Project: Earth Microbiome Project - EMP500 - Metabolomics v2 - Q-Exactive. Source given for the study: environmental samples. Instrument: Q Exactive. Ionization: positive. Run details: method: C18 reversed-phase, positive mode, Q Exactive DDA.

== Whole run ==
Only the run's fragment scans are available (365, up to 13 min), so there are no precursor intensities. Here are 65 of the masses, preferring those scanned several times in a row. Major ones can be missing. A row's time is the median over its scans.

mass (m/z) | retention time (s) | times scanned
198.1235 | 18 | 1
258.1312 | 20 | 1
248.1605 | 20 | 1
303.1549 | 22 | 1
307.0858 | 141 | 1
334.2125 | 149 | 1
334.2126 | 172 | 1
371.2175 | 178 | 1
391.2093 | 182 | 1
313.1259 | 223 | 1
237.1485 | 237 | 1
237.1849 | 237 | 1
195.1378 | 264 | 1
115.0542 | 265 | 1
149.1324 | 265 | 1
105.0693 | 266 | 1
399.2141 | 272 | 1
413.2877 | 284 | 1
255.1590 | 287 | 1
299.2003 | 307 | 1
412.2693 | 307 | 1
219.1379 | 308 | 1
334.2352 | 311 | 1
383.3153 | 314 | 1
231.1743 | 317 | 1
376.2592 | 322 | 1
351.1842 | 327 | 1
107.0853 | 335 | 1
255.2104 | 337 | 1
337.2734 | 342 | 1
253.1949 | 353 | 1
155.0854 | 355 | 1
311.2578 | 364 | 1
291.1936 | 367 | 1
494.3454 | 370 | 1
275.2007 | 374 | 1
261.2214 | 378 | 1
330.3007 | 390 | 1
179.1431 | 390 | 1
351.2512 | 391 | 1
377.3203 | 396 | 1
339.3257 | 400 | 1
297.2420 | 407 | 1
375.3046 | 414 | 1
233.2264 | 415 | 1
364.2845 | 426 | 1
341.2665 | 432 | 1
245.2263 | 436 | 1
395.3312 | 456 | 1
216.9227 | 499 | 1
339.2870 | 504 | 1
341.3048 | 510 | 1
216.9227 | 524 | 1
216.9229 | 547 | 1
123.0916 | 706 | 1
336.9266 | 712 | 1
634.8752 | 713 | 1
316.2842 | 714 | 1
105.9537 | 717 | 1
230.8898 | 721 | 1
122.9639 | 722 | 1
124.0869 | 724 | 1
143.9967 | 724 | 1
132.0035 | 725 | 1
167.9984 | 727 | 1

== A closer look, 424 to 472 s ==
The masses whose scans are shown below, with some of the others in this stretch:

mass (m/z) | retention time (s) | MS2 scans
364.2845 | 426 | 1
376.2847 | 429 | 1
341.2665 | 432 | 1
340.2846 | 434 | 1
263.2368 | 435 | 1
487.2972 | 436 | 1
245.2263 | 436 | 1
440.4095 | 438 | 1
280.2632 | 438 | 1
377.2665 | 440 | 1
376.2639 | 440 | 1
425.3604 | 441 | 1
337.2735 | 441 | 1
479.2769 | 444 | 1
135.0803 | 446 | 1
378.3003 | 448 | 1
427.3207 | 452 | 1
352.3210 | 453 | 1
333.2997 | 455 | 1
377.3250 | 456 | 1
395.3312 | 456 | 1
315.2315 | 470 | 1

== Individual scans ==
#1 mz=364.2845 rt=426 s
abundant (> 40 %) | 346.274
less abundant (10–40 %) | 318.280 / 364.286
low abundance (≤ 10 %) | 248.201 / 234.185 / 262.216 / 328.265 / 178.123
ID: Ion C22H38NO3+, likely [M+H]+ of C22H37NO3; structure open.
Peaks: 178.123 = C11H16NO+ (C11H22O2 lost); 234.185 = C15H24NO+ (C7H14O2 lost); 248.201 = C16H26NO+ (C6H12O2 lost); 262.216 = C17H28NO+ (C5H10O2 lost); 318.280 = C21H36NO+ (CH2O2 lost); 346.274 = C22H36NO2+ (H2O lost); 364.286 = C22H38NO3+ (precursor)

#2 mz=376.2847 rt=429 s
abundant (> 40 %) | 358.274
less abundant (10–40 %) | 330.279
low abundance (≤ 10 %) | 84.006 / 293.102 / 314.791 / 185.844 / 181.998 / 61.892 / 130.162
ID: The ion is C23H38NO3+.
Structure candidates for C23H37NO3 [M+H]+, most likely first: COC(=O)CCC12C3CCCC4(O)C3CC3CN4C1C(C(C)C)CCC32C, p=0.16; calyciphylline O, COC(=O)CCC12C3NC4C(C(O)CC45CCCC51)C2(C)CCC3C(C)C, p=0.05; other, p=0.79
Peaks: 330.279 = C22H36NO+ (CH2O2 lost); 358.274 = C23H36NO2+ (H2O lost)

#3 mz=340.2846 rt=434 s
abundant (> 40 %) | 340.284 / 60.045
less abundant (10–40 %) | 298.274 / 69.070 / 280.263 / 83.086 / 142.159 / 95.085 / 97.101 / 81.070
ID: Ion C20H38NO3+, likely [M+H]+ of C20H37NO3; structure open. Likely class: Fatty Acyls.
Peaks: 60.045 = C2H6NO+; 69.070 = C5H9+; 81.070 = C6H9+; 83.086 = C6H11+; 95.085 = C7H11+; 97.101 = C7H13+; 142.159 = C9H20N+ (C11H18O3 lost); 280.263 = C18H34NO+ (C2H4O2 lost); 298.274 = C18H36NO2+ (C2H2O lost); 340.284 = C20H38NO3+ (precursor)

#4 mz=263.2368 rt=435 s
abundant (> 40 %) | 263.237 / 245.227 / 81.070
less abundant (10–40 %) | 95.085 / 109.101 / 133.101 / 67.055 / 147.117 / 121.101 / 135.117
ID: The ion is C18H31O+. Likely class: Fatty Acyls.
Peaks: 67.055 = C5H7+ (C13H24O lost); 81.070 = C6H9+ (C12H22O lost); 95.085 = C7H11+ (C11H20O lost); 109.101 = C8H13+ (C10H18O lost); 121.101 = C9H13+ (C9H18O lost); 133.101 = C10H13+ (C8H18O lost); 135.117 = C10H15+ (C8H16O lost); 147.117 = C11H15+ (C7H16O lost); 245.227 = C18H29+ (H2O lost); 263.237 = C18H31O+ (precursor)

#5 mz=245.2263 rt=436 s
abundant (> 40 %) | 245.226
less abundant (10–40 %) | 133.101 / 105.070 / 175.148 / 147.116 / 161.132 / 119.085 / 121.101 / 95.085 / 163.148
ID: The ion is C18H29+.
Peaks: 95.085 = C7H11+ (C11H18 lost); 105.070 = C8H9+ (C10H20 lost); 119.085 = C9H11+ (C9H18 lost); 121.101 = C9H13+ (C9H16 lost); 133.101 = C10H13+ (C8H16 lost); 147.116 = C11H15+ (C7H14 lost); 161.132 = C12H17+ (C6H12 lost); 163.148 = C12H19+ (C6H10 lost); 175.148 = C13H19+ (C5H10 lost); 245.226 = C18H29+ (precursor)

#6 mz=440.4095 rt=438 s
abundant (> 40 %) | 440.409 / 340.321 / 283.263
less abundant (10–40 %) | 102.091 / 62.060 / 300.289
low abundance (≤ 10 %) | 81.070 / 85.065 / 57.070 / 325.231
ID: Ion C27H54NO3+, likely [M+H]+ of C27H53NO3; structure open. Likely class: Fatty Acyls.
Structure candidates for C27H53NO3 [M+H]+, most likely first: CCCCCCCCCCCCCCCC(=O)OCCN1C(C)(C)CC(O)CC1(C)C (in silico), p=0.20; other, p=0.80
Peaks: 57.070 = C4H9+; 62.060 = C2H8NO+; 81.070 = C6H9+; 85.065 = C5H9O+; 102.091 = C5H12NO+; 283.263 = C18H35O2+ (C9H19NO lost); 300.289 = C18H38NO2+ (C9H16O lost); 340.321 = C21H42NO2+ (C6H12O lost); 440.409 = C27H54NO3+ (precursor)

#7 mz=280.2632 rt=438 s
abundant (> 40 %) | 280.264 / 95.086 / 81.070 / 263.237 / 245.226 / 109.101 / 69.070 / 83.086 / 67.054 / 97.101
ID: A weak lead: FA 18:2 amide, C18H33NO, [M+H]+.
Peaks: 67.054 = C5H7+; 69.070 = C5H9+; 81.070 = C6H9+ (C12H25NO lost); 83.086 = C6H11+ (C12H23NO lost); 95.086 = C7H11+ (C11H23NO lost); 97.101 = C7H13+ (C11H21NO lost); 109.101 = C8H13+ (C10H21NO lost); 245.226 = C18H29+ (H2O + NH3 lost); 263.237 = C18H31O+ (NH3 lost); 280.264 = C18H34NO+ (precursor)

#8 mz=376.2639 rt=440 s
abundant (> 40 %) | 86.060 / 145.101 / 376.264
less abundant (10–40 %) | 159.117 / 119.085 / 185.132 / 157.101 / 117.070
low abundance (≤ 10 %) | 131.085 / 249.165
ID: Tentative composition C26H34NO+.
Peaks: 86.060 = C4H8NO+; 117.070 = C9H9+; 119.085 = C9H11+; 131.085 = C10H11+; 145.101 = C11H13+; 157.101 = C12H13+; 159.117 = C12H15+; 185.132 = C14H17+ (C12H17NO lost); 376.264 = C26H34NO+ (precursor)

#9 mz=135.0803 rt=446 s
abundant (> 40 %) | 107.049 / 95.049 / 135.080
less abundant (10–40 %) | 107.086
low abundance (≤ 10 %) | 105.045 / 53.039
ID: The ion is C9H11O+. Likely class: Phenol ethers.
Peaks: 53.039 = C4H5+ (C5H6O lost); 95.049 = C6H7O+ (C3H4 lost); 107.049 = C7H7O+ (C2H4 lost); 107.086 = C8H11+ (CO lost); 135.080 = C9H11O+ (precursor)

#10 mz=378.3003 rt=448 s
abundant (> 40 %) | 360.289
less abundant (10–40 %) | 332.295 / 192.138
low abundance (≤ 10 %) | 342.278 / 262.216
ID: The ion is C23H40NO3+.
Peaks: 192.138 = C12H18NO+ (C11H22O2 lost); 262.216 = C17H28NO+ (C6H12O2 lost); 332.295 = C22H38NO+ (CH2O2 lost); 360.289 = C23H38NO2+ (H2O lost)

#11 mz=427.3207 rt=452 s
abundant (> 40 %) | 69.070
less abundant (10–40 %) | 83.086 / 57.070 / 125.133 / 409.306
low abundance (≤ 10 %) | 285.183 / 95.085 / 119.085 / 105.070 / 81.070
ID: The ion is C28H43O3+.
Peaks: 57.070 = C4H9+; 69.070 = C5H9+; 81.070 = C6H9+; 83.086 = C6H11+; 95.085 = C7H11+; 105.070 = C8H9+; 119.085 = C9H11+; 125.133 = C9H17+

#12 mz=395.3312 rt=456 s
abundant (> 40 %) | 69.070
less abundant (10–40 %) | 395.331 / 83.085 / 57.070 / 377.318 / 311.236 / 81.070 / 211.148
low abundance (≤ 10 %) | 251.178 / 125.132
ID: The ion is C28H43O+. Likely class: Steroids and steroid derivatives.
Peaks: 57.070 = C4H9+; 69.070 = C5H9+; 81.070 = C6H9+; 83.085 = C6H11+; 125.132 = C9H17+; 211.148 = C16H19+ (C12H24O lost); 311.236 = C22H31O+ (C6H12 lost); 395.331 = C28H43O+ (precursor)

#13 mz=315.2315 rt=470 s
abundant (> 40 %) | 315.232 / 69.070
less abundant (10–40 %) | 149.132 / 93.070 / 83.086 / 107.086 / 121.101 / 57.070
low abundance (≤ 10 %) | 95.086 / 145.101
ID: The ion is C21H31O2+.
Peaks: 57.070 = C4H9+; 69.070 = C5H9+; 83.086 = C6H11+; 93.070 = C7H9+; 95.086 = C7H11+; 107.086 = C8H11+; 121.101 = C9H13+ (C12H18O2 lost); 145.101 = C11H13+ (C10H18O2 lost); 149.132 = C11H17+ (C10H14O2 lost); 315.232 = C21H31O2+ (precursor)

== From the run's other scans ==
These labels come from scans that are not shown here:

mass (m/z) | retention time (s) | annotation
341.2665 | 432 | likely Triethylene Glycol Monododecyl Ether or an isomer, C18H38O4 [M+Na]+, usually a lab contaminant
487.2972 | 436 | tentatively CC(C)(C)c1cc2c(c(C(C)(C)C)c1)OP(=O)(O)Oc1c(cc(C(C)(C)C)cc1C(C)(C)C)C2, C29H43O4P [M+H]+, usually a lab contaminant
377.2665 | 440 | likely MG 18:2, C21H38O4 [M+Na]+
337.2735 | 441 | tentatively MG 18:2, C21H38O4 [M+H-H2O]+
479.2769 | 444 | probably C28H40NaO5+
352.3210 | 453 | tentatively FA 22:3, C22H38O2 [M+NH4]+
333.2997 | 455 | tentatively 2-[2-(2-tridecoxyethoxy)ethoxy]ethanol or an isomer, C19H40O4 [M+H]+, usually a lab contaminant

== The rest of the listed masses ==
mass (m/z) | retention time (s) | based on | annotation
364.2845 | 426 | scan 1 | probably C22H37NO3 [M+H]+
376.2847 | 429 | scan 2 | C23H38NO3+
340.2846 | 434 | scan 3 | probably C20H37NO3 [M+H]+
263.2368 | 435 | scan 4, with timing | probably [M+H-NH3]+ of the molecule that gives 280.2632 (tentatively FA 18:2 amide)
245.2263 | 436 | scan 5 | C18H29+
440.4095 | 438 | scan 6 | probably C27H53NO3 [M+H]+
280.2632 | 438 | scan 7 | tentatively FA 18:2 amide, C18H33NO [M+H]+
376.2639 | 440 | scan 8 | tentatively C26H34NO+
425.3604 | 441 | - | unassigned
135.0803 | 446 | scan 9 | C9H11O+
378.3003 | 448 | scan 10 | C23H40NO3+
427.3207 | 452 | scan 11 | C28H43O3+
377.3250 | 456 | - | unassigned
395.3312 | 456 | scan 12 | C28H43O+
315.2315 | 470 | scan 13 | C21H31O2+

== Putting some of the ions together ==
- At 438 s, 2 masses probably come from one molecule, tentatively FA 18:2 amide (C18H33NO): 280.2632 [M+H]+ and 263.2368 [M+H-NH3]+.